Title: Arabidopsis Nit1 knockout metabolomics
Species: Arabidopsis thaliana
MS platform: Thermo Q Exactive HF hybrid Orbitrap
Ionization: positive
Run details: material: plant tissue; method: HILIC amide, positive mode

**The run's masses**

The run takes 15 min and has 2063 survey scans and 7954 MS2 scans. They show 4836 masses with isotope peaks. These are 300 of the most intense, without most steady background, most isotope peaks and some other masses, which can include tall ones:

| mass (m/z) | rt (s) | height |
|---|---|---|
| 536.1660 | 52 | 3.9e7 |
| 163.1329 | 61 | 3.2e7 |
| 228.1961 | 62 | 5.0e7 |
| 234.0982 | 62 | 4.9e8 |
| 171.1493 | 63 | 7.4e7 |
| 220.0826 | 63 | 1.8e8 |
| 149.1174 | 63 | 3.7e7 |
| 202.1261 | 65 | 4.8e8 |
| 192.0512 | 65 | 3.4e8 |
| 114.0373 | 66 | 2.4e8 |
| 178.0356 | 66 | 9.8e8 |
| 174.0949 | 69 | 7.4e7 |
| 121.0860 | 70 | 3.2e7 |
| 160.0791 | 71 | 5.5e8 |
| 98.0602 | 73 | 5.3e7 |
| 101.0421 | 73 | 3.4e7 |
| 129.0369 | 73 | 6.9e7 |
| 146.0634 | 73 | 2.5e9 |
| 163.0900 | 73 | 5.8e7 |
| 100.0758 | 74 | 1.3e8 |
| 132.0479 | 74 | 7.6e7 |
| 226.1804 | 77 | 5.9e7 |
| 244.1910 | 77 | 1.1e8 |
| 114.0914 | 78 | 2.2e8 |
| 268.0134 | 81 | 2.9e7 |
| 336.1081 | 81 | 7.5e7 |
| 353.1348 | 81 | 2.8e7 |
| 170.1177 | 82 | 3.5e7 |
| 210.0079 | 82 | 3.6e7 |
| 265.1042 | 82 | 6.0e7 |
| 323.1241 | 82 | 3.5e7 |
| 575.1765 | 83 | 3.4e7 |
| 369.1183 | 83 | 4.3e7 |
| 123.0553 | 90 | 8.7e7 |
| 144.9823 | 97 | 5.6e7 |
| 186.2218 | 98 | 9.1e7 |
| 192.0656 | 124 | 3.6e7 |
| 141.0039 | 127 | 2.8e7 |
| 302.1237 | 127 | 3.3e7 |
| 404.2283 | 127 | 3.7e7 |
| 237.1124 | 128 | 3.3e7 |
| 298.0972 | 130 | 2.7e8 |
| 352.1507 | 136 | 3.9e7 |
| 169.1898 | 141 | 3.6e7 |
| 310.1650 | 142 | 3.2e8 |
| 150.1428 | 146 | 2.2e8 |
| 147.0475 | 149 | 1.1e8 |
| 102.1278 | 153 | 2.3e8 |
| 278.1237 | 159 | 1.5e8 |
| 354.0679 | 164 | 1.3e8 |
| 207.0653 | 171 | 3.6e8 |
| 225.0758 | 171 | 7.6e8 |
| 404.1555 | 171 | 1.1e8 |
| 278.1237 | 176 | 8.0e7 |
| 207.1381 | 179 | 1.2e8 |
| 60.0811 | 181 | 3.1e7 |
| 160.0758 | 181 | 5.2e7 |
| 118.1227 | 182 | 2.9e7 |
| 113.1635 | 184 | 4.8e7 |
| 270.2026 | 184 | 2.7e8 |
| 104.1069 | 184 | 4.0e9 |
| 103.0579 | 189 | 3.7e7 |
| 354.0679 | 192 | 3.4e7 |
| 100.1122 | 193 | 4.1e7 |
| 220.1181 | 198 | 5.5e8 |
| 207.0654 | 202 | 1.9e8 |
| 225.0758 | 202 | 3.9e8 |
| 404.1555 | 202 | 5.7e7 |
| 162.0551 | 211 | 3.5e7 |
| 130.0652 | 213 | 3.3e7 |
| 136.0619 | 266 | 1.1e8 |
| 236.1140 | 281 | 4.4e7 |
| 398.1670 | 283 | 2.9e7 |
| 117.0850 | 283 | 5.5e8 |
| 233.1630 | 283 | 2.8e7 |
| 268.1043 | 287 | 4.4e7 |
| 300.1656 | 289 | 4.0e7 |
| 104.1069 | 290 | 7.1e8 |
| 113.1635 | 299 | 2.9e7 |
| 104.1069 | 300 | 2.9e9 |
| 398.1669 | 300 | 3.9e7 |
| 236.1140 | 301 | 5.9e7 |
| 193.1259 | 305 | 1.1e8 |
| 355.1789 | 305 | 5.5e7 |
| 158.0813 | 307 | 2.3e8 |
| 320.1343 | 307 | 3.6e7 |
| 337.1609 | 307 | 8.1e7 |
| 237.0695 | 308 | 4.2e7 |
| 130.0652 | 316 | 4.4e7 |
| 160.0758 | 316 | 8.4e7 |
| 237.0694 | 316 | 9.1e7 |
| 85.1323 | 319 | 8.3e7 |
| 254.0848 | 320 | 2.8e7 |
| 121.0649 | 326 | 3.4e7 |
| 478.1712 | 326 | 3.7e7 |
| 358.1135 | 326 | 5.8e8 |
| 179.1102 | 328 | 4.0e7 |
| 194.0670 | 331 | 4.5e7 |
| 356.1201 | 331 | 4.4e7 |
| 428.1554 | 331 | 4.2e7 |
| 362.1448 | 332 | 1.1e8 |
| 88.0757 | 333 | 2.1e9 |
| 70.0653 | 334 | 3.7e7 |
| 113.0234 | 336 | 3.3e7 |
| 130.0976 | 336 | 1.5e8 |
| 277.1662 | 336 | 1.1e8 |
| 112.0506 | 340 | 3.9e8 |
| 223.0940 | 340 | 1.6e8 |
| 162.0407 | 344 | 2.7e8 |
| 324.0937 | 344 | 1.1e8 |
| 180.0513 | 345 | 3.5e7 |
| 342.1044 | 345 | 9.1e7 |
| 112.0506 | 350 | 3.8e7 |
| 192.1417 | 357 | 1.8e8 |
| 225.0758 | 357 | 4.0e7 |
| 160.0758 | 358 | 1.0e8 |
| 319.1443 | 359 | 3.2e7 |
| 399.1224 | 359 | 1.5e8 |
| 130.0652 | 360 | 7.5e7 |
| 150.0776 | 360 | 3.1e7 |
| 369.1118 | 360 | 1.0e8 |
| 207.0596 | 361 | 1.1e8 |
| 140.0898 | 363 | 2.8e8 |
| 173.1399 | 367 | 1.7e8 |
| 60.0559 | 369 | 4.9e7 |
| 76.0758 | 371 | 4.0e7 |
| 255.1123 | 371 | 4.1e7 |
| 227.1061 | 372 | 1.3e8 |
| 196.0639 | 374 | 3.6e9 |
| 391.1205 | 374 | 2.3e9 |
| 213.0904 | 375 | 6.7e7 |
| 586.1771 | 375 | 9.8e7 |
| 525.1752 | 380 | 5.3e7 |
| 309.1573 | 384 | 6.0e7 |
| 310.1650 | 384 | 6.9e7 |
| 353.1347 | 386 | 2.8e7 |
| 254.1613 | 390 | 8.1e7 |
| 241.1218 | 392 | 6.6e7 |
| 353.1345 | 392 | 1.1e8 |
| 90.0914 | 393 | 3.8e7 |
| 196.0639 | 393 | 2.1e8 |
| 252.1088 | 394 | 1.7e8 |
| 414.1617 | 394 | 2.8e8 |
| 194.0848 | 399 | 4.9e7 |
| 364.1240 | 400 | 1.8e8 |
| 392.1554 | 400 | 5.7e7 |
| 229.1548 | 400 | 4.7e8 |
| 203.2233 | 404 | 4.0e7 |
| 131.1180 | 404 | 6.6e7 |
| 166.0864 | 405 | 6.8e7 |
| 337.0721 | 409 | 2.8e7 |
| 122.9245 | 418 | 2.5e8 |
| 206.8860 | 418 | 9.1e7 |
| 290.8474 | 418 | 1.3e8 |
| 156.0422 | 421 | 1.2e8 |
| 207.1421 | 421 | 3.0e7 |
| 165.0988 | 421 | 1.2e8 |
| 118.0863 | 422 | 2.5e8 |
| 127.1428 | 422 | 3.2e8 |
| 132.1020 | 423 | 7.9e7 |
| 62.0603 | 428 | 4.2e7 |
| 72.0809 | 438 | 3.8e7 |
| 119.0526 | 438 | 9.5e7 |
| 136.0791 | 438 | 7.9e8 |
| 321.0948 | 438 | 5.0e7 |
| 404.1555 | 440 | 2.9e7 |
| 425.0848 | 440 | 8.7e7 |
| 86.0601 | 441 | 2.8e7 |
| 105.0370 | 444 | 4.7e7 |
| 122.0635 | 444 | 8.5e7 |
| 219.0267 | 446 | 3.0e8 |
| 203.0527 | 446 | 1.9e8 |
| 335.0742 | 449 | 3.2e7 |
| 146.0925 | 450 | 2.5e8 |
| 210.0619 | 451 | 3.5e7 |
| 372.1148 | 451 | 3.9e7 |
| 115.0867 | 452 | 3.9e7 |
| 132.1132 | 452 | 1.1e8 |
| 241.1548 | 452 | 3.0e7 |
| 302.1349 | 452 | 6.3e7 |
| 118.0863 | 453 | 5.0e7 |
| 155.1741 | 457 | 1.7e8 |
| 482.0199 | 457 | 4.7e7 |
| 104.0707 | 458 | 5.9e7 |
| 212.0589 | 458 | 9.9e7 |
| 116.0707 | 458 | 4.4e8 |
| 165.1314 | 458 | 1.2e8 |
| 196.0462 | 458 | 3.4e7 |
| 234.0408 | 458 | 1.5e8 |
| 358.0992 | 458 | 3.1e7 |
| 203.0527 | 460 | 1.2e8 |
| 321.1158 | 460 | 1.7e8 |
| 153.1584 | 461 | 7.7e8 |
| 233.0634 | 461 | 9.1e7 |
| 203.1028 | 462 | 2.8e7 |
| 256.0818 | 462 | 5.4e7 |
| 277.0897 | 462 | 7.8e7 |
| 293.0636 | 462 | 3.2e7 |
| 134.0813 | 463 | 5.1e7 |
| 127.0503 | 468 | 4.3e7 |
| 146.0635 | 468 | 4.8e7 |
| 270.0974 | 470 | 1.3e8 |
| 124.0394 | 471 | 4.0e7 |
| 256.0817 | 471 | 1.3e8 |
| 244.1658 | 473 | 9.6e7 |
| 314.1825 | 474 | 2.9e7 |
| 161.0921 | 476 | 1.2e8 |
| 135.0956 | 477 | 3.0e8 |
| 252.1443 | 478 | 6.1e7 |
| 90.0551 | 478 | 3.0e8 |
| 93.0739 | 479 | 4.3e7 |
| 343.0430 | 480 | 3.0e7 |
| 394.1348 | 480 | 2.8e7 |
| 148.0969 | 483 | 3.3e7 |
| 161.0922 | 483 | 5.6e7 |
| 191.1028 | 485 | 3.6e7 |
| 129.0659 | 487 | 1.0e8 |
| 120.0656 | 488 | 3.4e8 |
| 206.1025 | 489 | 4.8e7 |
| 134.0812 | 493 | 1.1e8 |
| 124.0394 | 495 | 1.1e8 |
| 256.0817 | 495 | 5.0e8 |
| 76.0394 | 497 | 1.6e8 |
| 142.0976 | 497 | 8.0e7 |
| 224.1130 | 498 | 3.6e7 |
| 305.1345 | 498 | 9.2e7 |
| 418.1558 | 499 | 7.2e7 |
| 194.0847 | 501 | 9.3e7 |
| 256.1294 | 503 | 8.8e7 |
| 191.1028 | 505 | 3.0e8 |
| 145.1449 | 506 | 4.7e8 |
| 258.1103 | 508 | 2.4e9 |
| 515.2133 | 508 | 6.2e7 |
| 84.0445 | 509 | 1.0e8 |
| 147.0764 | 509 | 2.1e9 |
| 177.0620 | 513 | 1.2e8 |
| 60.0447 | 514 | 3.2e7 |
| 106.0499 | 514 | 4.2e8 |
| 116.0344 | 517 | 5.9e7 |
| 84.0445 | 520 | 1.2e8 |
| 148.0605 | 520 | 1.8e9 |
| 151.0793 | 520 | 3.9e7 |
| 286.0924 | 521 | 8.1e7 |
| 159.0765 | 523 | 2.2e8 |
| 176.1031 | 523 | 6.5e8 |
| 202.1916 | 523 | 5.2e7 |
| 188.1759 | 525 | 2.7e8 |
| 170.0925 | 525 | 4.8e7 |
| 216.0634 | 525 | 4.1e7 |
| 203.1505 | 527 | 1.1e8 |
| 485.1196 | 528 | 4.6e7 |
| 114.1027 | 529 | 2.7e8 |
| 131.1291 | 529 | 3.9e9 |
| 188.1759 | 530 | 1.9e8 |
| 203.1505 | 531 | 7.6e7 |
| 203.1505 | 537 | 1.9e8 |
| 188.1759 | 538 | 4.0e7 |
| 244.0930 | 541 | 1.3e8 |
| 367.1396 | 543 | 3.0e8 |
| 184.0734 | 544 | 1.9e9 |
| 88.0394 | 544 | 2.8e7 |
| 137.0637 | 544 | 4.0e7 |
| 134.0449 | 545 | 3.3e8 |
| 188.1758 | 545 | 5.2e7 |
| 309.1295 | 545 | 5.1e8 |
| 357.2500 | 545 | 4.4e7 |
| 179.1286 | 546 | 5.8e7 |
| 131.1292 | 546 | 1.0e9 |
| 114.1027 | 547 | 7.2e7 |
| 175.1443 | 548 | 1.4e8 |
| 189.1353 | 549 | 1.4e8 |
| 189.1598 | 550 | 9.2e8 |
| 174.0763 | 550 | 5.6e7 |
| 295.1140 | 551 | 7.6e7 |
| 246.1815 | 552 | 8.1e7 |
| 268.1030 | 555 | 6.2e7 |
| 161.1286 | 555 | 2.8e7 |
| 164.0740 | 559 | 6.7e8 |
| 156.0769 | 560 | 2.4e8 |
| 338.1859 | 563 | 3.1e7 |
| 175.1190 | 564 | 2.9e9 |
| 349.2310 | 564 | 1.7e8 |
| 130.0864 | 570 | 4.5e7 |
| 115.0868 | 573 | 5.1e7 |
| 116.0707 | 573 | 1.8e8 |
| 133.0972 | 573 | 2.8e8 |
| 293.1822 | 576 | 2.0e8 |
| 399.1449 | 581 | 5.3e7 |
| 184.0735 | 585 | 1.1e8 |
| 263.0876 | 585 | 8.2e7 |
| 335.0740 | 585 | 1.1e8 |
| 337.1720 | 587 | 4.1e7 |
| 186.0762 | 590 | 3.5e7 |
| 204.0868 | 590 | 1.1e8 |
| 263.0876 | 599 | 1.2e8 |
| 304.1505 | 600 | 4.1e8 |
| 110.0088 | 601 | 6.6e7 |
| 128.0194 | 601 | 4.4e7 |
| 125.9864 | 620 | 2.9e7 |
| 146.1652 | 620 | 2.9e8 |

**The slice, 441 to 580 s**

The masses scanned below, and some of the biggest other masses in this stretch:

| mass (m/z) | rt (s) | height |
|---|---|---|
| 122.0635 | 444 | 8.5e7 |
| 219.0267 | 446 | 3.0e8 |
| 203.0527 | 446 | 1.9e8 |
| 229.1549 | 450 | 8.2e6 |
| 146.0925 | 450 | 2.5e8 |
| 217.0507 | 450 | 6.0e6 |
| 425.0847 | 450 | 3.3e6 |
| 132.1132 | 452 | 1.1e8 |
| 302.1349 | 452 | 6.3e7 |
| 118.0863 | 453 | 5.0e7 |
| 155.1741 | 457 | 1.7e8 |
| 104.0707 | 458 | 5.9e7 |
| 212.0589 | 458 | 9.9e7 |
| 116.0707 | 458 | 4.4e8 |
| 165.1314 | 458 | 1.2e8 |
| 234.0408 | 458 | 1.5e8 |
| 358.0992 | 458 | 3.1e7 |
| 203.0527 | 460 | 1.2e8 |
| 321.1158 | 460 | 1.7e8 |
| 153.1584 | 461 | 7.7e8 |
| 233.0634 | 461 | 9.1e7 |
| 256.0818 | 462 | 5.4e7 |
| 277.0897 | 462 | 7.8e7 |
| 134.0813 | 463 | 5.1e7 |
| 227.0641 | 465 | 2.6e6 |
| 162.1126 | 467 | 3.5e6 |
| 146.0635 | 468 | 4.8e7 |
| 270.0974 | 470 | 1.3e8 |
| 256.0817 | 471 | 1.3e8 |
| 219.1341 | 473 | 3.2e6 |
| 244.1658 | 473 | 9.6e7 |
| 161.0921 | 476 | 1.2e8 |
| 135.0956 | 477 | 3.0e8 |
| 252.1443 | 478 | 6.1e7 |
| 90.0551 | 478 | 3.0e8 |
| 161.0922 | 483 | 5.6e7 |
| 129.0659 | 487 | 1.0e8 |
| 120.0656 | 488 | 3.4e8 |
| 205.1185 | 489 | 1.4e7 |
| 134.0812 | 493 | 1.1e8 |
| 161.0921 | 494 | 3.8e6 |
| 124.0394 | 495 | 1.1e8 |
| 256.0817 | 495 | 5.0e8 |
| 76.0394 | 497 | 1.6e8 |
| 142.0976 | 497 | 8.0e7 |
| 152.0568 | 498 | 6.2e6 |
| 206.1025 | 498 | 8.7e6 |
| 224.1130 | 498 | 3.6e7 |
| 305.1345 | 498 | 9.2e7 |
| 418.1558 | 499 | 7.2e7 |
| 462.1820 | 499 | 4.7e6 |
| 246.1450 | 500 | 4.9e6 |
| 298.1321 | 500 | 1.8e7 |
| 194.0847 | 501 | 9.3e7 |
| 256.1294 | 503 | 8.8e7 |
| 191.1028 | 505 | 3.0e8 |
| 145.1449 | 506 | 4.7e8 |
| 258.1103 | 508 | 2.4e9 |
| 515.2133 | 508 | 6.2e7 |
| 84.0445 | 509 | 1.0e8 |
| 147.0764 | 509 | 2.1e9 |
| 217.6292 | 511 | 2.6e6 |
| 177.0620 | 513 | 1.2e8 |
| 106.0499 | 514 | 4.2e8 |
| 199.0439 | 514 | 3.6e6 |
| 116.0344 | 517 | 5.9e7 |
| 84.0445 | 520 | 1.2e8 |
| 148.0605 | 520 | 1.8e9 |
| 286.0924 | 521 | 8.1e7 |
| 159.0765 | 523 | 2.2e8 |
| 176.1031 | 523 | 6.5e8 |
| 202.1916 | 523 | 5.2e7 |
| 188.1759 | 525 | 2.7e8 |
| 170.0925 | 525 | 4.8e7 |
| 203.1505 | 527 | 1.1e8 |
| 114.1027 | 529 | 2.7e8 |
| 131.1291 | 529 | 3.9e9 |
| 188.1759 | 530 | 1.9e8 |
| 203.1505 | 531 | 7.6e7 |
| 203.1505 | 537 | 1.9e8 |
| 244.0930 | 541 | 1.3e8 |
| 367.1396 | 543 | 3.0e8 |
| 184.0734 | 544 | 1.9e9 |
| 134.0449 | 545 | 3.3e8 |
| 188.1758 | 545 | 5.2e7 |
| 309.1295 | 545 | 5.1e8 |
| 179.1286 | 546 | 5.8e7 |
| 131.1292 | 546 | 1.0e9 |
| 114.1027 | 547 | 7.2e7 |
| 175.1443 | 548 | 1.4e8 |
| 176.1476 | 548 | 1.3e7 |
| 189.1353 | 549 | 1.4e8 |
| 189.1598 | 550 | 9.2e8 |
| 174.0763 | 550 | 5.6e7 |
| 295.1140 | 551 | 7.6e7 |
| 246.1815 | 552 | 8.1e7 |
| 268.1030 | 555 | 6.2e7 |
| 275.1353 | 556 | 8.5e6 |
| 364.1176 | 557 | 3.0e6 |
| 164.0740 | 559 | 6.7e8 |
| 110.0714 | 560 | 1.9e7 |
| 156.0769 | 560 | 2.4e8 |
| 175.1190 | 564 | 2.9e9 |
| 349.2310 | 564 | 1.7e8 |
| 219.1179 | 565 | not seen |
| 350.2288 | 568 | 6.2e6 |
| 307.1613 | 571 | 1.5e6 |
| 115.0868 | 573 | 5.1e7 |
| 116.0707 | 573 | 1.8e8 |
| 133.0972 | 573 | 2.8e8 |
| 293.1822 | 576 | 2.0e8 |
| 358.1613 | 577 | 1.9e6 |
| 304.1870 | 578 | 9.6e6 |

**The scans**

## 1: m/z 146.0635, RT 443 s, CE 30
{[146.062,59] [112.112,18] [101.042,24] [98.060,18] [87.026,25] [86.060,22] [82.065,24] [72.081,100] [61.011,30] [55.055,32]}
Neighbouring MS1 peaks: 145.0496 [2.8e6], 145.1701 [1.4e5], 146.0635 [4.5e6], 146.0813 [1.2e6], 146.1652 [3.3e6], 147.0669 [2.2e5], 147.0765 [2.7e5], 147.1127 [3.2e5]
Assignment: [M+H]+ of C6H11NOS; a weak lead is 5-methylsulfinylpentyl nitrile, C[S+]([O-])CCCCC#N or something close to it. (p = 0.51) Class: Sulfoxides. The spectrum may be mixed.
Possible structures for C6H11NOS [M+H]+ (probability): 5-methylsulfinylpentyl nitrile, C[S+]([O-])CCCCC#N: 0.38; something else: 0.62
Annotated peaks: 146.062 C6H12NOS+ (precursor); 101.042 C5H9S+ (loss of CH3NO); 98.060 C5H8NO+ (loss of CH4S); 87.026 C4H7S+ (loss of C2H5NO); 86.060 C4H8NO+ (loss of C2H4S); 82.065 C5H8N+ (loss of CH4OS); 72.081 C4H10N+ (loss of C2H2OS); 61.011 C2H5S+ (loss of C4H7NO); 55.055 C4H7+ (loss of C2H5NOS)

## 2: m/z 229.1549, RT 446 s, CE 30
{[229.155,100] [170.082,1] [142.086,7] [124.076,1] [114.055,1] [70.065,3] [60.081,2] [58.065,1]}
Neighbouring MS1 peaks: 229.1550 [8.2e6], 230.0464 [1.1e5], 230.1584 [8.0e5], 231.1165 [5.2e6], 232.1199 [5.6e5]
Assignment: Likely Tmap, CC(C(=O)N1CCCC1C(=O)[O-])[N+](C)(C)C (C11H21N2O3, [M]+). (p = 0.71). Class: Carboxylic acids and derivatives.
Possible structures for C11H20N2O3 [M]+ (probability): Tmap, CC(C(=O)N1CCCC1C(=O)[O-])[N+](C)(C)C: 0.71; something else: 0.29
Annotated peaks: 229.155 C11H21N2O3+ (precursor); 170.082 C8H12NO3+ (loss of C3H9N); 142.086 C7H12NO2+ (loss of C4H9NO); 124.076 C7H10NO+; 114.055 C5H8NO2+; 70.065 C4H8N+ pyrrolinium (proline/pyrrolidine immonium); 60.081 C3H10N+ protonated trimethylamine; 58.065 C3H8N+

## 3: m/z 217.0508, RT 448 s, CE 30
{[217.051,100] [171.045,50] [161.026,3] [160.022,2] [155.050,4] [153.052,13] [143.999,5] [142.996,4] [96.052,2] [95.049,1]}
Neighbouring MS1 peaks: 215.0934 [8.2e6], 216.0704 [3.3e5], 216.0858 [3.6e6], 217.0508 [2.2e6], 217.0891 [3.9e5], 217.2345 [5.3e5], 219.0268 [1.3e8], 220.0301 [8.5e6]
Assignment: Ion formula probably C7H14NaO4S+. (p = 0.57).
Annotated peaks: 217.051 C7H14NaO4S+ (precursor); 171.045 C6H12NaO2S+ (loss of CH2O2); 161.026 C6H9O3S+; 155.050 C6H12NaOS+ (loss of CH2O3); 153.052 C6H10NaO3+ (loss of CH4OS)

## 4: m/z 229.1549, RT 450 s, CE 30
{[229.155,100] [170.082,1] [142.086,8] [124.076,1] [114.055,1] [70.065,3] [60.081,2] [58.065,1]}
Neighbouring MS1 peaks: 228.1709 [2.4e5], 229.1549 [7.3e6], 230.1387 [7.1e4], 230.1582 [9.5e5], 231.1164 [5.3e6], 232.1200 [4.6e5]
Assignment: Likely Tmap, CC(C(=O)N1CCCC1C(=O)[O-])[N+](C)(C)C (C11H21N2O3, [M]+). (p = 0.71). Class: Carboxylic acids and derivatives.
Possible structures for C11H20N2O3 [M]+ (probability): Tmap, CC(C(=O)N1CCCC1C(=O)[O-])[N+](C)(C)C: 0.71; something else: 0.29
Annotated peaks: 229.155 C11H21N2O3+ (precursor); 170.082 C8H12NO3+ (loss of C3H9N); 142.086 C7H12NO2+ (loss of C4H9NO); 124.076 C7H10NO+; 114.055 C5H8NO2+; 70.065 C4H8N+ pyrrolinium (proline/pyrrolidine immonium); 60.081 C3H10N+ protonated trimethylamine; 58.065 C3H8N+

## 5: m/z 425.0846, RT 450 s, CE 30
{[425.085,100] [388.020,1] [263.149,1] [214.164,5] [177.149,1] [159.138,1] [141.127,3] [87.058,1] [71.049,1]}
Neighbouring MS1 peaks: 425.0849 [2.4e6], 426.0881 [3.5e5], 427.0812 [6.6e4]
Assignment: Ion formula C17H22KO10+; adduct and structure open. This ion alone may not settle the call.

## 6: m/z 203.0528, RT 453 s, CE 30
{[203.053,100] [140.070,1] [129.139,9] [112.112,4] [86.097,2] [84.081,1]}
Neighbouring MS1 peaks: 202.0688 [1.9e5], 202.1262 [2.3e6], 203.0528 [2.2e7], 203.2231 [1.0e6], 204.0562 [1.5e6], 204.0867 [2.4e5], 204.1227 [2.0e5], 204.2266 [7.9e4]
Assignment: Formula: undetermined. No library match.

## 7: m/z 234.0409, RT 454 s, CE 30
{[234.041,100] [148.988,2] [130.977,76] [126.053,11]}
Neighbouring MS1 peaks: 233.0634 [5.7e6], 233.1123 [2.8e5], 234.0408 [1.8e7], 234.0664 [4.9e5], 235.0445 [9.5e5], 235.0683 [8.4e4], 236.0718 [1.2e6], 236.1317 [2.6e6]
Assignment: Ion formula probably C6H13NNaO5S+. (p = 0.65).
Possible structures for C6H13NO5S [M+Na]+ (probability): C[N+](C)(CCS(=O)(=O)O)CC(=O)[O-] (in silico): 0.15; something else: 0.85
Annotated peaks: 234.041 C6H13NNaO5S+ (precursor); 130.977 C2H4NaO3S+; 126.053 C4H9NNaO2+

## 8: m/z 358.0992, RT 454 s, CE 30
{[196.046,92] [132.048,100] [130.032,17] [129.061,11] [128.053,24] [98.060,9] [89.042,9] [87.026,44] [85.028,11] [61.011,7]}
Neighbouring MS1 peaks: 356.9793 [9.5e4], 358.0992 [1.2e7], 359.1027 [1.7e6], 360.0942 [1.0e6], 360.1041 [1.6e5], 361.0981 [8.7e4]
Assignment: [M+H]+ of C12H23NO7S2; a weak lead is CS(=O)CCCCC(=NO)SC1OC(CO)C(O)C(O)C1O or something close to it. (p = 0.54). Class: Organooxygen compounds.
Possible structures for C12H23NO7S2 [M+H]+ (probability): CS(=O)CCCCC(=NO)SC1OC(CO)C(O)C(O)C1O: 0.40; something else: 0.60
Annotated peaks: 196.046 C6H14NO2S2+; 132.048 C5H10NOS+; 130.032 C5H8NOS+; 128.053 C6H10NS+; 98.060 C5H8NO+; 89.042 C4H9S+; 87.026 C4H7S+; 85.028 C4H5O2+; 61.011 C2H5S+

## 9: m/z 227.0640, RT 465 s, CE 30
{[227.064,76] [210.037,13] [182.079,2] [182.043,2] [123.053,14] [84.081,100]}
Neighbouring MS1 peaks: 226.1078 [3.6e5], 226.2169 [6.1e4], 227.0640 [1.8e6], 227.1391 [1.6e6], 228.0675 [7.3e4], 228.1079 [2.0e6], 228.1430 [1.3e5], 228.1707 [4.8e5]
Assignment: C7H12N2NaO5+; most likely C7H12N2O5 as [M+Na]+. No structure assigned. (p = 1.00). Class: Carboxylic acids and derivatives.
Possible structures for C7H12N2O5 [M+Na]+ (probability): 5-amino-2-[(2-hydroxyacetyl)amino]-5-oxopentanoic acid, NC(=O)CCC(NC(=O)CO)C(=O)O (in silico): 0.19; something else: 0.81
Annotated peaks: 227.064 C7H12N2NaO5+ (precursor); 210.037 C7H9NNaO5+ (loss of NH3); 123.053 C4H8N2NaO+; 84.081 C5H10N+

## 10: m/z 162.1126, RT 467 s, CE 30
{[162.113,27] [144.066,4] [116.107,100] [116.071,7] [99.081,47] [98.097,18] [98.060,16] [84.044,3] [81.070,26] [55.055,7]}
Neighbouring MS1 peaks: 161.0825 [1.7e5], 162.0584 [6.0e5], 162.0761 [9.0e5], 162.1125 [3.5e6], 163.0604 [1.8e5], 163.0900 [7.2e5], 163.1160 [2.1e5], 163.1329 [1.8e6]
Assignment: Ion formula C7H16NO3+; adduct and structure open. (p = 1.00). Class: Carboxylic acids and derivatives.
Annotated peaks: 162.113 C7H16NO3+ (precursor); 116.107 C6H14NO+ (loss of CH2O2); 116.071 C5H10NO2+ (loss of C2H6O); 99.081 C6H11O+ (loss of CH5NO2); 98.097 C6H12N+ (loss of CH2O2 + H2O); 98.060 C5H8NO+; 81.070 C6H9+; 55.055 C4H7+

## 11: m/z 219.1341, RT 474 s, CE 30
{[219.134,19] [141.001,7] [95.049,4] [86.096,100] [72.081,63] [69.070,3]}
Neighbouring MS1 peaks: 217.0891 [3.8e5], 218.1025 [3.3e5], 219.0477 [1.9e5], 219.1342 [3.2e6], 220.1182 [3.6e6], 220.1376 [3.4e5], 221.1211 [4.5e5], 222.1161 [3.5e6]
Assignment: Ion formula C9H19N2O4+; adduct and structure open. (p = 1.00). Class: Carboxylic acids and derivatives.
Annotated peaks: 219.134 C9H19N2O4+ (precursor); 86.096 C5H12N+; 72.081 C4H10N+

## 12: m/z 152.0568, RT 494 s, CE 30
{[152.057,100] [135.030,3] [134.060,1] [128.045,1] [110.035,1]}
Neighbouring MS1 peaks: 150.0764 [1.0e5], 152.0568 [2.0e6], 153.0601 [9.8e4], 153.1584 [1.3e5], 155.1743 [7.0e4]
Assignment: Ion formula C5H6N5O+; adduct and structure open. (p = 1.00).
Annotated peaks: 152.057 C5H6N5O+ (precursor); 135.030 C5H3N4O+ (loss of NH3); 110.035 C4H4N3O+ (loss of CH2N2)

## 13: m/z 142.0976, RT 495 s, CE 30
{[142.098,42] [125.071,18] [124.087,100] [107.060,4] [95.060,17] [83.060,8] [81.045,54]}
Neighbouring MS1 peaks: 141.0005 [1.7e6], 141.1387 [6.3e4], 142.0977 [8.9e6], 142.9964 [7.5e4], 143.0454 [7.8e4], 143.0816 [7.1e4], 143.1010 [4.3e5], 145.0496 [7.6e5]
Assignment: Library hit: Histidinol; C6H11N3O; [M+H]+; NC(CO)Cc1cnc[nH]1. Compound class: Organonitrogen compounds.
Annotated peaks: 142.098 C6H12N3O+ (precursor); 125.071 C6H9N2O+ (loss of NH3); 124.087 C6H10N3+ (loss of H2O); 107.060 C6H7N2+ (loss of H2O + NH3); 95.060 C5H7N2+ (loss of CH5NO); 83.060 C4H7N2+ from *Cc1cnc[nH]1; 81.045 C4H5N2+ from *Cc1cnc[nH]1

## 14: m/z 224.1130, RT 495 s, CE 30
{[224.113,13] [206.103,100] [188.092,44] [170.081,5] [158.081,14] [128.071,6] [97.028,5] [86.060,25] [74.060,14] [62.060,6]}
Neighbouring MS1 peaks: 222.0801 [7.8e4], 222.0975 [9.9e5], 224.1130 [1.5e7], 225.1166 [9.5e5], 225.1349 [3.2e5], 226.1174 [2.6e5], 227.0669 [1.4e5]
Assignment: C8H18NO6+; most likely C8H17NO6 as [M+H]+. No structure assigned. (p = 1.00). Class: Organooxygen compounds.
Possible structures for C8H17NO6 [M+H]+ (probability): O=CC(NCCO)C(O)C(O)C(O)CO (in silico): 0.12; 3-(2-hydroxyethylamino)-6-(hydroxymethyl)oxane-2,4,5-triol, OCCNC1C(O)OC(CO)C(O)C1O: 0.07; OCCNCC1OC(O)(CO)C(O)C1O: 0.04; something else: 0.77
Annotated peaks: 224.113 C8H18NO6+ (precursor); 206.103 C8H16NO5+ (loss of H2O); 188.092 C8H14NO4+ (loss of 2 H2O); 170.081 C8H12NO3+ (loss of 3 H2O); 158.081 C7H12NO3+; 128.071 C6H10NO2+; 97.028 C5H5O2+; 86.060 C4H8NO+; 74.060 C3H8NO+; 62.060 C2H8NO+

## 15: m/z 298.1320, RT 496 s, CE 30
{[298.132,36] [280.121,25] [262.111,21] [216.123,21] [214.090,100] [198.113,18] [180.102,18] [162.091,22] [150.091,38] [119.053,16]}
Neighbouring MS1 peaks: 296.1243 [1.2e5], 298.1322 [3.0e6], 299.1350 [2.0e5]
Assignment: C11H24NO6S+; most likely C11H23NO6S as [M+H]+. No structure assigned. (p = 0.93). Class: Organooxygen compounds.
Annotated peaks: 298.132 C11H24NO6S+ (precursor); 280.121 C11H22NO5S+ (loss of H2O); 262.111 C11H20NO4S+ (loss of 2 H2O); 216.123 C10H18NO4+; 214.090 C10H16NO2S+; 198.113 C10H16NO3+; 180.102 C10H14NO2+; 162.091 C10H12NO+; 150.091 C9H12NO+; 119.053 C5H11OS+

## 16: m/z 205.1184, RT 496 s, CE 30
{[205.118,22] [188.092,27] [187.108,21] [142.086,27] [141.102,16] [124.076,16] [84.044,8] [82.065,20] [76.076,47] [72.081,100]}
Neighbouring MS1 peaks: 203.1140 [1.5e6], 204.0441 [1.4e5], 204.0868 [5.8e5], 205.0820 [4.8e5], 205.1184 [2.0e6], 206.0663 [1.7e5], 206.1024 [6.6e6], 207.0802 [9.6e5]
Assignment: C8H17N2O4+; most likely C8H16N2O4 as [M+H]+. No structure assigned. (p = 0.98). Class: Carboxylic acids and derivatives.
Annotated peaks: 205.118 C8H17N2O4+ (precursor); 188.092 C8H14NO4+ (loss of NH3); 187.108 C8H15N2O3+ (loss of H2O); 142.086 C7H12NO2+ (loss of CH5NO2); 141.102 C7H13N2O+ (loss of CH2O2 + H2O); 124.076 C7H10NO+; 84.044 C4H6NO+; 82.065 C5H8N+; 76.076 C3H10NO+; 72.081 C4H10N+

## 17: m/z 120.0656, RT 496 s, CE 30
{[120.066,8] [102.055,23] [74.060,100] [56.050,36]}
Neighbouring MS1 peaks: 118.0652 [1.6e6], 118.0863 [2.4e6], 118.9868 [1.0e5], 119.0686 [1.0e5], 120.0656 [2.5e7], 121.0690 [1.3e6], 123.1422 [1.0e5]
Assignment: C4H10NO3+; most likely C4H9NO3 as [M+H]+. No structure assigned. (p = 1.00). Class: Carboxylic acids and derivatives.
Possible structures for C4H9NO3 [M+H]+ (probability): threonine, CC(O)C(N)C(=O)O: 0.14; something else: 0.86
Annotated peaks: 120.066 C4H10NO3+ (precursor); 102.055 C4H8NO2+ (loss of H2O); 74.060 C3H8NO+ (loss of CH2O2); 56.050 C3H6N+ (loss of CH2O2 + H2O)

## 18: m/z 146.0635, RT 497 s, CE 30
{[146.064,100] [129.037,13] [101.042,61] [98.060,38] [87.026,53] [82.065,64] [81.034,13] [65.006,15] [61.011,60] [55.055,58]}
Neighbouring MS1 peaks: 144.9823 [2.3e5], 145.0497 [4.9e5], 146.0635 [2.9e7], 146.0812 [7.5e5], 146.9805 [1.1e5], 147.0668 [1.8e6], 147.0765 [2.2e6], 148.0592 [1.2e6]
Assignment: Ion formula C6H12NOS+; adduct and structure open. (p = 1.00). Class: Sulfoxides.
Annotated peaks: 146.064 C6H12NOS+ (precursor); 129.037 C6H9OS+ (loss of NH3); 101.042 C5H9S+ (loss of CH3NO); 98.060 C5H8NO+ (loss of CH4S); 87.026 C4H7S+ (loss of C2H5NO); 82.065 C5H8N+ (loss of CH4OS); 81.034 C5H5O+; 65.006 CH5OS+ (loss of C5H7N); 61.011 C2H5S+ (loss of C4H7NO); 55.055 C4H7+ (loss of C2H5NOS)

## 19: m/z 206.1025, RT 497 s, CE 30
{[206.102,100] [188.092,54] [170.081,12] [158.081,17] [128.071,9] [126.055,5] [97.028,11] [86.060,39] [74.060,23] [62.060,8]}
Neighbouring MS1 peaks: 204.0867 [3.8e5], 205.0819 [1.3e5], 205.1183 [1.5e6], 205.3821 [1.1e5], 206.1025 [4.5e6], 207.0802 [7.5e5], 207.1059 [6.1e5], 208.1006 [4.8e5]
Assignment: Elutes with scan 14, and the two masses fit one molecule, C8H17NO6, as [M+H]+ there and [M+H-H2O]+ here. So this ion is probably C8H16NO5+.
Annotated peaks: 206.102 C8H16NO5+ (precursor); 188.092 C8H14NO4+ (loss of H2O); 170.081 C8H12NO3+ (loss of 2 H2O); 158.081 C7H12NO3+ (loss of CH4O2); 128.071 C6H10NO2+ (loss of C2H6O3); 126.055 C6H8NO2+; 97.028 C5H5O2+; 86.060 C4H8NO+; 74.060 C3H8NO+; 62.060 C2H8NO+

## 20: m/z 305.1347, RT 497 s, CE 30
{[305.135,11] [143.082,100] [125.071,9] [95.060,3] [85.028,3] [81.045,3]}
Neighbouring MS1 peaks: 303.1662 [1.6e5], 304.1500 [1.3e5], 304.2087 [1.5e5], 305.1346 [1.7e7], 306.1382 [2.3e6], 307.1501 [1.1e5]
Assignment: C12H21N2O7+; most likely C12H20N2O7 as [M+H]+. No structure assigned. (p = 0.99).
Annotated peaks: 305.135 C12H21N2O7+ (precursor); 143.082 C6H11N2O2+; 125.071 C6H9N2O+

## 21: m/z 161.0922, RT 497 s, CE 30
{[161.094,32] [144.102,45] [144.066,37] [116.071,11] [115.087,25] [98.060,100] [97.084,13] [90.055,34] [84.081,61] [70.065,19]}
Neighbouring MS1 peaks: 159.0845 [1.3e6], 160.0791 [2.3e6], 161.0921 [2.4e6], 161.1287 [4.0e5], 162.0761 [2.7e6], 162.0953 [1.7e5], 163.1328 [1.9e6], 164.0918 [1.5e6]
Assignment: C6H13N2O3+; most likely C6H12N2O3 as [M+H]+. No structure assigned. (p = 0.96). Class: Carboxylic acids and derivatives.
Possible structures for C6H12N2O3 [M+H]+ (probability): alanyl-L-alanine, CC(N)C(=O)NC(C)C(=O)O: 0.22; beta-Ala-Ala, CC(NC(=O)CCN)C(=O)O: 0.09; something else: 0.69
Annotated peaks: 161.094 C6H13N2O3+ (precursor); 144.066 C6H10NO3+ (loss of NH3); 116.071 C5H10NO2+ (loss of CH3NO); 115.087 C5H11N2O+ (loss of CH2O2); 98.060 C5H8NO+ (loss of CH5NO2); 90.055 C3H8NO2+ (loss of C3H5NO); 84.081 C5H10N+ (loss of CH3NO3); 70.065 C4H8N+ (loss of C2H5NO3)

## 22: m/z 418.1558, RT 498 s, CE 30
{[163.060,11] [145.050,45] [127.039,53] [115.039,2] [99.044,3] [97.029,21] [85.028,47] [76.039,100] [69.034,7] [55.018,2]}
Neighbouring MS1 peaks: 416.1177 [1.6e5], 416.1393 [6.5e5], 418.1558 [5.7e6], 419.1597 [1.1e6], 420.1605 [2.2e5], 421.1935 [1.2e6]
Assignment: Ion formula C14H28NO13+; adduct and structure open. This ion alone may not settle the call. (p = 0.96).
Annotated peaks: 163.060 C6H11O5+; 145.050 C6H9O4+; 127.039 C6H7O3+; 97.029 C5H5O2+; 85.028 C4H5O2+; 76.039 C2H6NO2+; 69.034 C4H5O+

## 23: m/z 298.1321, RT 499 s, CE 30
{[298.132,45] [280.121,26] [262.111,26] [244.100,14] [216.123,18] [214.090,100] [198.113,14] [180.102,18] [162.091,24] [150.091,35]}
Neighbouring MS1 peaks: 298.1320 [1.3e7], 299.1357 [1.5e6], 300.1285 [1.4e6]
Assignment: C11H24NO6S+; most likely C11H23NO6S as [M+H]+. No structure assigned. (p = 0.93). Class: Organooxygen compounds.
Annotated peaks: 298.132 C11H24NO6S+ (precursor); 280.121 C11H22NO5S+ (loss of H2O); 262.111 C11H20NO4S+ (loss of 2 H2O); 244.100 C11H18NO3S+ (loss of 3 H2O); 216.123 C10H18NO4+; 214.090 C10H16NO2S+; 198.113 C10H16NO3+; 180.102 C10H14NO2+; 162.091 C10H12NO+; 150.091 C9H12NO+

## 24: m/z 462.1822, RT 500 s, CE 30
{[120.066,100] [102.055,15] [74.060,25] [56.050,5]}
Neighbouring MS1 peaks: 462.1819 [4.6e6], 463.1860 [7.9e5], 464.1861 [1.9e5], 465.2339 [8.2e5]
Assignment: The ion is best explained as C16H32NO14+.

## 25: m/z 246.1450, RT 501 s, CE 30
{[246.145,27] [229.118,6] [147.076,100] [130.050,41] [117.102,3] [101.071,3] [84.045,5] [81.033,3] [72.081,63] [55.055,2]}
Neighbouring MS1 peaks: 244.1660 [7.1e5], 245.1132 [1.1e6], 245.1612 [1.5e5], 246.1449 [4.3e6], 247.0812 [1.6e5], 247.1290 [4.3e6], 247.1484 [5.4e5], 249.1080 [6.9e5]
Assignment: [M+H]+ of C10H19N3O4; a weak lead is H-Val-Gln-OH, CC(C)C(N)C(=O)NC(CCC(N)=O)C(=O)O or something close to it. (p = 0.65). Class: Carboxylic acids and derivatives.
Annotated peaks: 246.145 C10H20N3O4+ (precursor); 229.118 C10H17N2O4+ (loss of NH3); 147.076 C5H11N2O3+ (loss of C5H9NO); 130.050 C5H8NO3+; 84.045 C4H6NO+; 72.081 C4H10N+

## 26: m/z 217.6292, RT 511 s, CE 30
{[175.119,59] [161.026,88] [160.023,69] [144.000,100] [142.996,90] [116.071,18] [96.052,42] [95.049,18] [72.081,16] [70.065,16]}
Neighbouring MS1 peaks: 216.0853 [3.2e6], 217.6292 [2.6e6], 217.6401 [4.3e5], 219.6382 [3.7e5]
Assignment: Formula: undetermined. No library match.

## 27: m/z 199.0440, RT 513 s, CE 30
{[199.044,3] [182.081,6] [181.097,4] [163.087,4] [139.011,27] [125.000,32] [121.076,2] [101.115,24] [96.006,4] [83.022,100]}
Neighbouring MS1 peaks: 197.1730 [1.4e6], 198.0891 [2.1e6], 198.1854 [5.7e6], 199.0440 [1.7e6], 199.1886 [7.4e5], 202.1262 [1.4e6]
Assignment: Likely Allantoic acid, NC(=O)NC(NC(N)=O)C(=O)O (C4H8N4O4, [M+Na]+). (p = 0.87). Class: Carboxylic acids and derivatives.
Possible structures for C4H8N4O4 [M+Na]+ (probability): Allantoic acid, NC(=O)NC(NC(N)=O)C(=O)O: 0.87; something else: 0.13
Annotated peaks: 199.044 C4H8N4NaO4+ (precursor); 139.011 C3H4N2NaO3+ (loss of CH4N2O)

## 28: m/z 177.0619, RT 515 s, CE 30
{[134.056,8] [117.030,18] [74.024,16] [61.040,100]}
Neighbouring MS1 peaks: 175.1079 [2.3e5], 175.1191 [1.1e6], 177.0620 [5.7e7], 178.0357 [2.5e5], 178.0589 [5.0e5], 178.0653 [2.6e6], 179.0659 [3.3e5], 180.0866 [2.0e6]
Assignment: Comes out with scan 27, and together they fit one molecule, C4H8N4O4, as [M+Na]+ there and [M+H]+ here. So this ion is probably C4H9N4O4+.
Annotated peaks: 134.056 C3H8N3O3+ (loss of HNCO); 117.030 C3H5N2O3+ (loss of CH4N2O); 74.024 C2H4NO2+

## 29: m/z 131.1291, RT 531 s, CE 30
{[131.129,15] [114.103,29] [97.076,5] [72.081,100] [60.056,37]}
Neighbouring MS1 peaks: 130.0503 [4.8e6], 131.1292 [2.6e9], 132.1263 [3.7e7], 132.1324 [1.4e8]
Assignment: Ion formula C5H15N4+; adduct and structure open. (p = 1.00). Class: Organonitrogen compounds. Possibly formed in the source.
Annotated peaks: 131.129 C5H15N4+ (precursor); 114.103 C5H12N3+ (loss of NH3); 72.081 C4H10N+ (loss of CH5N3)

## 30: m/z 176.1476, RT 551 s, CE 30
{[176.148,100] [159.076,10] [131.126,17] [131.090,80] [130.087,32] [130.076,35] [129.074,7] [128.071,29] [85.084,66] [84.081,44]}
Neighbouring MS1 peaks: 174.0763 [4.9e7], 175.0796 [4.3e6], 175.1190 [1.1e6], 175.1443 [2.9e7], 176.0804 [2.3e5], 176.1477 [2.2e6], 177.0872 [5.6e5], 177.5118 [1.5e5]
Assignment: Ion formula C8H19N2O2+; adduct and structure open. What was isolated is the M+1 isotope of that ion.

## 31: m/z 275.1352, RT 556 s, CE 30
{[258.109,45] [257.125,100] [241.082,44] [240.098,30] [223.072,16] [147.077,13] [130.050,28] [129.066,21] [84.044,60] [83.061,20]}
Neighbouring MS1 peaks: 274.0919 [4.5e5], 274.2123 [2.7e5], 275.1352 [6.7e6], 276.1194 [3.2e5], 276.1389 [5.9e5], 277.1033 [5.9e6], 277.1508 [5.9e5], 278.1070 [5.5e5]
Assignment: C10H19N4O5+; most likely C10H18N4O5 as [M+H]+. No structure assigned. (p = 0.97). Class: Carboxylic acids and derivatives.
Possible structures for C10H18N4O5 [M+H]+ (probability): H-Gln-Gln-OH, NC(=O)CCC(N)C(=O)NC(CCC(N)=O)C(=O)O: 0.17; Glutaminyl-Gamma-glutamate, NC(=O)CCC(N)C(=O)NC(=O)CCC(N)C(=O)O: 0.03; something else: 0.80
Annotated peaks: 258.109 C10H16N3O5+ (loss of NH3); 257.125 C10H17N4O4+ (loss of H2O); 240.098 C10H14N3O4+ (loss of H2O + NH3); 147.077 C5H11N2O3+; 130.050 C5H8NO3+; 129.066 C5H9N2O2+; 84.044 C4H6NO+; 83.061 C4H7N2+

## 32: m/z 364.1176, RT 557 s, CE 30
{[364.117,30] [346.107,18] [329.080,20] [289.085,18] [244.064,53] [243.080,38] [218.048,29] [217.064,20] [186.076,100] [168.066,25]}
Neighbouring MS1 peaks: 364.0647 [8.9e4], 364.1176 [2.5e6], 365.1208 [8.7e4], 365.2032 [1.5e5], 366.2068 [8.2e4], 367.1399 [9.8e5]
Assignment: C13H22N3O7S+; most likely C13H21N3O7S as [M+H]+. No structure assigned. (p = 0.92). Class: Carboxylic acids and derivatives.
Annotated peaks: 364.117 C13H22N3O7S+ (precursor); 346.107 C13H20N3O6S+ (loss of H2O); 329.080 C13H17N2O6S+ (loss of H2O + NH3); 289.085 C11H17N2O5S+ (loss of C2H5NO2); 244.064 C10H14NO4S+; 243.080 C10H15N2O3S+; 218.048 C8H12NO4S+; 217.064 C8H13N2O3S+; 186.076 C8H12NO4+; 168.066 C8H10NO3+

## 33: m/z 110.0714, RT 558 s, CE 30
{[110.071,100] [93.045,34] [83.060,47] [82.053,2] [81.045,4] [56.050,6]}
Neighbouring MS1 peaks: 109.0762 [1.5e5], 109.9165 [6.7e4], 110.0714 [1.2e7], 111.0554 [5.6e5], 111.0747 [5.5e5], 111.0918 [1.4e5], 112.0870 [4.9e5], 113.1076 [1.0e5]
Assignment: Ion formula C5H8N3+; adduct and structure open. Possibly formed in the source. (p = 1.00).
Annotated peaks: 110.071 C5H8N3+ (precursor); 93.045 C5H5N2+ (loss of NH3); 83.060 C4H7N2+ (loss of HCN); 81.045 C4H5N2+ (loss of CH3N); 56.050 C3H6N+ (loss of C2H2N2)

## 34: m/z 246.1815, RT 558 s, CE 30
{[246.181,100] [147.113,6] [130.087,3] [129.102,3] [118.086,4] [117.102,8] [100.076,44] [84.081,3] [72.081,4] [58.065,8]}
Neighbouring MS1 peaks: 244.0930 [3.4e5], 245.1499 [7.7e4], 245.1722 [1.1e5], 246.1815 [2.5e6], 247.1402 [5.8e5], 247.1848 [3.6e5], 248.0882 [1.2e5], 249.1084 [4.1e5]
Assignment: Ion formula C11H24N3O3+; adduct and structure open. (p = 0.95). Class: Carboxylic acids and derivatives.
Possible structures for C11H24N3O3 [M]+ (probability): C[N+](C)(C)CC(=O)NC(CCCCN)C(=O)O (in silico): 0.13; C[N+](C)(C)CC(=O)NCCCCC(N)C(=O)O: 0.04; something else: 0.83
Annotated peaks: 246.181 C11H24N3O3+ (precursor); 147.113 C6H15N2O2+ (loss of C5H9NO); 130.087 C6H12NO2+; 129.102 C6H13N2O+; 118.086 C5H12NO2+; 117.102 C5H13N2O+; 100.076 C5H10NO+; 84.081 C5H10N+; 72.081 C4H10N+; 58.065 C3H8N+

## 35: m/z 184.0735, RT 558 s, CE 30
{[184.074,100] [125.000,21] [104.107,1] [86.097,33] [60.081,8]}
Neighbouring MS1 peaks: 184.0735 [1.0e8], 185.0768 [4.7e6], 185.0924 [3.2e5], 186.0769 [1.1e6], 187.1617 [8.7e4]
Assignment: Best structure, with high confidence: Phosphocholine, C[N+](C)(C)CCOP(=O)([O-])O (C5H15NO4P, [M]+). (p = 0.96).
Possible structures for C5H14NO4P [M]+ (probability): Phosphocholine, C[N+](C)(C)CCOP(=O)([O-])O: 0.96; something else: 0.04
Annotated peaks: 184.074 C5H15NO4P+ (precursor); 125.000 C2H6O4P+ (loss of C3H9N); 86.097 C5H12N+ (loss of H3PO4); 60.081 C3H10N+ protonated trimethylamine

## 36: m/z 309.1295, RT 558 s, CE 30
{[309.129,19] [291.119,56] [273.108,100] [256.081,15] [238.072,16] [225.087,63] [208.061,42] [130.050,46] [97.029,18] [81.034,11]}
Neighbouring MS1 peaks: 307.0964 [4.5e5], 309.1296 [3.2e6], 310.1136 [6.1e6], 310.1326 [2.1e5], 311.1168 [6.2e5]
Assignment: C11H21N2O8+; most likely C11H20N2O8 as [M+H]+. No structure assigned. (p = 1.00). Class: Carboxylic acids and derivatives.
Possible structures for C11H20N2O8 [M+H]+ (probability): NC(=O)CCC(NCC(=O)C(O)C(O)C(O)CO)C(=O)O: 0.45; NC(=O)CCC(NC(C=O)C(O)C(O)C(O)CO)C(=O)O (in silico): 0.03; something else: 0.52
Annotated peaks: 309.129 C11H21N2O8+ (precursor); 291.119 C11H19N2O7+ (loss of H2O); 273.108 C11H17N2O6+ (loss of 2 H2O); 256.081 C11H14NO6+ (loss of 2 H2O + NH3); 238.072 C11H12NO5+; 225.087 C10H13N2O4+; 208.061 C10H10NO4+; 130.050 C5H8NO3+; 97.029 C5H5O2+; 81.034 C5H5O+

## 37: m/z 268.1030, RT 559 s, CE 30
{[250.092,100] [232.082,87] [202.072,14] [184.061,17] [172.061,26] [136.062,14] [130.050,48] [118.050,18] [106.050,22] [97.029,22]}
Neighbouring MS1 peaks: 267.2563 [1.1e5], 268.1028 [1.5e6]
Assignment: C9H18NO8+; most likely C9H17NO8 as [M+H]+. No structure assigned. (p = 1.00).
Possible structures for C9H17NO8 [M+H]+ (probability): N-(1-Deoxy-1-fructosyl)serine, O=C(O)C(CO)NCC1(O)OC(CO)C(O)C1O: 0.11; something else: 0.89
Annotated peaks: 250.092 C9H16NO7+ (loss of H2O); 232.082 C9H14NO6+ (loss of 2 H2O); 202.072 C8H12NO5+; 184.061 C8H10NO4+; 172.061 C7H10NO4+; 130.050 C5H8NO3+; 118.050 C4H8NO3+; 106.050 C3H8NO3+; 97.029 C5H5O2+

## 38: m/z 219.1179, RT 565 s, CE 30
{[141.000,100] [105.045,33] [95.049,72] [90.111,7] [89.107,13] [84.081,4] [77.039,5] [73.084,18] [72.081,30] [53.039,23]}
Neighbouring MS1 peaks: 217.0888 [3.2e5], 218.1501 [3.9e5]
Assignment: By mass alone: 89.107 C4H13N2+, 72.081 C4H10N+, 53.039 C4H5+. Formula: undetermined. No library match.

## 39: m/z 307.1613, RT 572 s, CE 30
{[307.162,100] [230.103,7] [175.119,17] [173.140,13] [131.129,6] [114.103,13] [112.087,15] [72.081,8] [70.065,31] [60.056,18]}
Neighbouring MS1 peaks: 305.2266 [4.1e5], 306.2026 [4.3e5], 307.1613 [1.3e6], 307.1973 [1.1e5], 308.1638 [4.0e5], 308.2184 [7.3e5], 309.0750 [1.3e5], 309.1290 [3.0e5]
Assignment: C11H23N4O6+; most likely C11H22N4O6 as [M+H]+. No structure assigned. (p = 0.94).
Annotated peaks: 307.162 C11H23N4O6+ (precursor); 230.103 C10H16NO5+ (loss of CH7N3O); 175.119 C6H15N4O2+; 173.140 C7H17N4O+; 131.129 C5H15N4+; 114.103 C5H12N3+; 112.087 C5H10N3+; 72.081 C4H10N+; 70.065 C4H8N+

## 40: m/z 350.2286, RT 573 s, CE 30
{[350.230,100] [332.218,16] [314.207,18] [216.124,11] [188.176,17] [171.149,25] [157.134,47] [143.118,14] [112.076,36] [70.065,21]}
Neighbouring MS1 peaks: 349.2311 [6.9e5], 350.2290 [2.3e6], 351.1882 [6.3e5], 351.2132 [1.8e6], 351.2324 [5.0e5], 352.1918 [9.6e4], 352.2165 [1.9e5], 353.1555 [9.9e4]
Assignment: C15H32N3O6+; most likely C15H31N3O6 as [M+H]+. No structure assigned. (p = 0.95).
Annotated peaks: 350.230 C15H32N3O6+ (precursor); 332.218 C15H30N3O5+ (loss of H2O); 314.207 C15H28N3O4+ (loss of 2 H2O); 216.124 C10H18NO4+; 188.176 C9H22N3O+; 171.149 C9H19N2O+; 157.134 C8H17N2O+; 143.118 C7H15N2O+; 112.076 C6H10NO+; 70.065 C4H8N+

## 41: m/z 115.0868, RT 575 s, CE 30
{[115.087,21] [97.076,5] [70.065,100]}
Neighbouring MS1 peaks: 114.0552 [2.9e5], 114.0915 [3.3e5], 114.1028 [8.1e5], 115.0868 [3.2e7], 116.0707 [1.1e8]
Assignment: Ion formula C5H11N2O+; adduct and structure open. (p = 1.00). Class: Carboxylic acids and derivatives.
Possible structures (probability): 3-aminopiperidin-2-one, NC1CCCNC1=O as [M+H]+: 0.22; Ornithine, NCCCC(N)C(=O)O as [M+H-H2O]+: 0.22; prolinamide, NC(=O)C1CCCN1 as [M+H]+: 0.07; something else: 0.49
Annotated peaks: 115.087 C5H11N2O+ (precursor); 97.076 C5H9N2+ (loss of H2O); 70.065 C4H8N+ (loss of CH3NO)

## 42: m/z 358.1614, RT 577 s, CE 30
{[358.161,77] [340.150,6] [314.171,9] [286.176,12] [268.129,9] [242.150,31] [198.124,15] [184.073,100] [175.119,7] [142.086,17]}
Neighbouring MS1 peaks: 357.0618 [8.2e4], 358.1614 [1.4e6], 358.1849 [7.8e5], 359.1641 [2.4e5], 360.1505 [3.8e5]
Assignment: C15H24N3O7+ fits the precursor's mass; [M+H]+ of C15H23N3O7. Structure not assigned.
Annotated peaks: 358.161 C15H24N3O7+ (precursor); 340.150 C15H22N3O6+ (loss of H2O); 314.171 C14H24N3O5+ (loss of CO2); 286.176 C13H24N3O4+ (loss of C2O3); 268.129 C12H18N3O4+ (loss of C3H6O3); 242.150 C11H20N3O3+; 198.124 C9H16N3O2+; 142.086 C7H12NO2+

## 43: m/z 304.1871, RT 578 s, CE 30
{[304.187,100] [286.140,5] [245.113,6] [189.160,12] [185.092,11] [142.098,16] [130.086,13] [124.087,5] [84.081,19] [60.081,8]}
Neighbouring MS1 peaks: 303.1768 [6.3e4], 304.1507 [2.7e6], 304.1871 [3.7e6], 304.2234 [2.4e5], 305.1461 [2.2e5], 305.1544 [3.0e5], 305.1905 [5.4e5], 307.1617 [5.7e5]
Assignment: Ion formula probably C13H26N3O5+. (p = 0.81).
Annotated peaks: 304.187 C13H26N3O5+ (precursor); 245.113 C10H17N2O5+ (loss of C3H9N); 189.160 C9H21N2O2+; 185.092 C8H13N2O3+; 142.098 C6H12N3O+; 130.086 C6H12NO2+; 124.087 C6H10N3+; 84.081 C5H10N+; 60.081 C3H10N+

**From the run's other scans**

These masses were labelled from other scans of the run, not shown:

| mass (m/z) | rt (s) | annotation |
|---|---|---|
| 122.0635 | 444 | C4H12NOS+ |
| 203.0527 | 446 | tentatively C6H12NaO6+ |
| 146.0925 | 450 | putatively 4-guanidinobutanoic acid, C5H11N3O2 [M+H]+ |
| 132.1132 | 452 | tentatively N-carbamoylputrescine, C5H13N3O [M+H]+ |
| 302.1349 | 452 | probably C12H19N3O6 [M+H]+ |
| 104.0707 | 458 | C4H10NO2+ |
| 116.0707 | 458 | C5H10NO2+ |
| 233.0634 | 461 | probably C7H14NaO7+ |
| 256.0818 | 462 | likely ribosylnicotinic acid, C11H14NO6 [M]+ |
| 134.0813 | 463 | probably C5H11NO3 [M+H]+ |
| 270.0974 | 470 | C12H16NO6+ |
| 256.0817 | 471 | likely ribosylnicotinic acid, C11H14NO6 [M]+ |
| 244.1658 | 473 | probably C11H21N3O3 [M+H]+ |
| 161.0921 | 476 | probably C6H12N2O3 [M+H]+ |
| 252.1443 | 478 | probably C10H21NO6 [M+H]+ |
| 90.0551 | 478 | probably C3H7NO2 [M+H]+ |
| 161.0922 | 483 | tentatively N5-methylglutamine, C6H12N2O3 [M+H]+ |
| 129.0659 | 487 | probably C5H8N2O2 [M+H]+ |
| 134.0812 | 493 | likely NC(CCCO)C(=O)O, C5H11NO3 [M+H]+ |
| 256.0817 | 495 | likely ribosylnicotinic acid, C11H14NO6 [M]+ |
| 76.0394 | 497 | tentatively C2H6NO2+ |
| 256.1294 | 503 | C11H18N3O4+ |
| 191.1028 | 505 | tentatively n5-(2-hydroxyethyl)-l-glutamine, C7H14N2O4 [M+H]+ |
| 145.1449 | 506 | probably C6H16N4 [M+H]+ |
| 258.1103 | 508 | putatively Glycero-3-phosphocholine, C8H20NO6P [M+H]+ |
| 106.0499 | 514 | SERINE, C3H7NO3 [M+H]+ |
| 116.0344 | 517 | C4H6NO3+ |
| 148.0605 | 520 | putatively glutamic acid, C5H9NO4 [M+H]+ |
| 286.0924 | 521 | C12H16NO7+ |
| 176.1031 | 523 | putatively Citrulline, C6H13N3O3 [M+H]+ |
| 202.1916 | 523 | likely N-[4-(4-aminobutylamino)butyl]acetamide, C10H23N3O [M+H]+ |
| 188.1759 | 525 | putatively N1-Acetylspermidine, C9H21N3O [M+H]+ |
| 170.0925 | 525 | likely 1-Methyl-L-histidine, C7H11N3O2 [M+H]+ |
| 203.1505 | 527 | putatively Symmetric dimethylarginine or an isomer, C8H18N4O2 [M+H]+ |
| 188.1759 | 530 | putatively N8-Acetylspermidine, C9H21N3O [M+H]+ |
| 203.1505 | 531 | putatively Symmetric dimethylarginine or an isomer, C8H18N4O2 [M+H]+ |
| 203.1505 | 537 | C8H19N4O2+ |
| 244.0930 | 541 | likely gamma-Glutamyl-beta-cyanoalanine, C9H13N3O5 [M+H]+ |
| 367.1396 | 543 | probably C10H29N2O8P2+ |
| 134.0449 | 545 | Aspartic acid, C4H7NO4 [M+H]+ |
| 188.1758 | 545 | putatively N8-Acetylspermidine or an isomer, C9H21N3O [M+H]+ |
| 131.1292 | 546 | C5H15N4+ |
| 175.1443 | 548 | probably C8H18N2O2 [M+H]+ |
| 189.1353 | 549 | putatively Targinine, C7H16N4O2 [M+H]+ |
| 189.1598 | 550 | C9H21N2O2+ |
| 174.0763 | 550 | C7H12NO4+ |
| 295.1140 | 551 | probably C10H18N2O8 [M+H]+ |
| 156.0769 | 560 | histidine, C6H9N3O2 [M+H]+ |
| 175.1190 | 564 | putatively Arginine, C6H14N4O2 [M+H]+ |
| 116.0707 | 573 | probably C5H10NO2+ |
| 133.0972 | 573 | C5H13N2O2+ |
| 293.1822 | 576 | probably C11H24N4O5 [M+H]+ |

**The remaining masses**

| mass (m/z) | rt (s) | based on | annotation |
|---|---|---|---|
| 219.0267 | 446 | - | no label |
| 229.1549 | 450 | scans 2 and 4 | likely Tmap, C11H21N2O3 [M]+ |
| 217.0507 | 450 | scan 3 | tentatively C7H14NaO4S+ |
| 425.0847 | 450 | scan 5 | probably C17H22KO10+ |
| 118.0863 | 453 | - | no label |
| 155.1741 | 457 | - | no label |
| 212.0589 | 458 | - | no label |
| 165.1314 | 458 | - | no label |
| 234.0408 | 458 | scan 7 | tentatively C6H13NNaO5S+ |
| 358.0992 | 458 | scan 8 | tentatively CS(=O)CCCCC(=NO)SC1OC(CO)C(O)C(O)C1O or an isomer, C12H23NO7S2 [M+H]+ |
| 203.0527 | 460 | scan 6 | no label |
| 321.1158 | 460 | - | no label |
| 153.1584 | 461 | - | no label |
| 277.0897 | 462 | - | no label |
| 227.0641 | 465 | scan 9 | probably C7H12N2O5 [M+Na]+ |
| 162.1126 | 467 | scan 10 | C7H16NO3+ |
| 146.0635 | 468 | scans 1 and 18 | tentatively 5-methylsulfinylpentyl nitrile or an isomer, C6H11NOS [M+H]+ (the spectrum may be mixed) |
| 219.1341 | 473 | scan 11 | C9H19N2O4+ |
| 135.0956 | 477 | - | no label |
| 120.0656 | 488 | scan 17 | probably C4H9NO3 [M+H]+ |
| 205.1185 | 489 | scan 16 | probably C8H16N2O4 [M+H]+ |
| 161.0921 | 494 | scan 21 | probably C6H12N2O3 [M+H]+ |
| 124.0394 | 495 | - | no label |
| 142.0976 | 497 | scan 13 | putatively Histidinol, C6H11N3O [M+H]+ |
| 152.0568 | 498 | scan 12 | C5H6N5O+ |
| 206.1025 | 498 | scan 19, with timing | probably [M+H-H2O]+ of the molecule that gives 224.1130 (C8H17NO6) |
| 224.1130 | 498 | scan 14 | probably C8H17NO6 [M+H]+ |
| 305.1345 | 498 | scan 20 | probably C12H20N2O7 [M+H]+ |
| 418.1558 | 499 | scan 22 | probably C14H28NO13+ |
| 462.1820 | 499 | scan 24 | C16H32NO14+ |
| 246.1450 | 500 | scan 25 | tentatively H-Val-Gln-OH or an isomer, C10H19N3O4 [M+H]+ |
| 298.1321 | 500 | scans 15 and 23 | probably C11H23NO6S [M+H]+ |
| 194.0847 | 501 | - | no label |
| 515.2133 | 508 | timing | probably [2M+H]+ of the molecule that gives 258.1103 (putatively Glycero-3-phosphocholine) |
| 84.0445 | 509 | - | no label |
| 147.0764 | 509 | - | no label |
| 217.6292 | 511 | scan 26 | no label |
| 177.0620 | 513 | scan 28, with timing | probably [M+H]+ of the molecule that gives 199.0439 (likely Allantoic acid) |
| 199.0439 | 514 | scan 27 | likely Allantoic acid, C4H8N4O4 [M+Na]+ |
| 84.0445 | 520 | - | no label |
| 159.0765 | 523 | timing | probably [M+H-NH3]+ of the molecule that gives 176.1031 (putatively Citrulline) |
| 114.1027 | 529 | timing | probably an in-source fragment of the molecule that gives 131.1291 (C5H15N4+) |
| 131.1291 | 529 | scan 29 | C5H15N4+ |
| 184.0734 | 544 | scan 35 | Phosphocholine, C5H15NO4P [M]+ |
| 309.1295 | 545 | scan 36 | probably C11H20N2O8 [M+H]+ |
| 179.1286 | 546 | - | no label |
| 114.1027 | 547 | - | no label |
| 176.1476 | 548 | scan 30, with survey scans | probably an isotope peak of 175.1443 |
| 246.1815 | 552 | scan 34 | C11H24N3O3+ |
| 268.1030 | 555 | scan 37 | probably C9H17NO8 [M+H]+ |
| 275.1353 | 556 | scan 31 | probably C10H18N4O5 [M+H]+ |
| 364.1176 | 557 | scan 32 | probably C13H21N3O7S [M+H]+ |
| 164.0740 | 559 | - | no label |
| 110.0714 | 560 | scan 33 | C5H8N3+ |
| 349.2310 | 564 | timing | probably [2M+H]+ of the molecule that gives 175.1190 (putatively Arginine) |
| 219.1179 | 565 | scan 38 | no label |
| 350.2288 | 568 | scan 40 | probably C15H31N3O6 [M+H]+ |
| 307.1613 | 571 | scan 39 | probably C11H22N4O6 [M+H]+ |
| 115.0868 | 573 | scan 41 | C5H11N2O+ |
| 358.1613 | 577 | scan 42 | probably C15H23N3O7 [M+H]+ |
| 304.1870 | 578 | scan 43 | tentatively C13H26N3O5+ |

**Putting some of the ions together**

- At 498 s, 2 masses probably come from one molecule, C8H17NO6: 224.1130 [M+H]+ and 206.1025 [M+H-H2O]+.
- At 508 s, 2 masses probably come from one molecule, putatively Glycero-3-phosphocholine (C8H20NO6P): 258.1103 [M+H]+ and 515.2133 [2M+H]+.
- At 514 s, 2 masses probably come from one molecule, likely Allantoic acid (C4H8N4O4): 199.0439 [M+Na]+ and 177.0620 [M+H]+.
- At 523 s, 2 masses probably come from one molecule, putatively Citrulline (C6H13N3O3): 176.1031 [M+H]+ and 159.0765 [M+H-NH3]+.
- At 564 s, 2 masses probably come from one molecule, putatively Arginine (C6H14N4O2): 175.1190 [M+H]+ and 349.2310 [2M+H]+.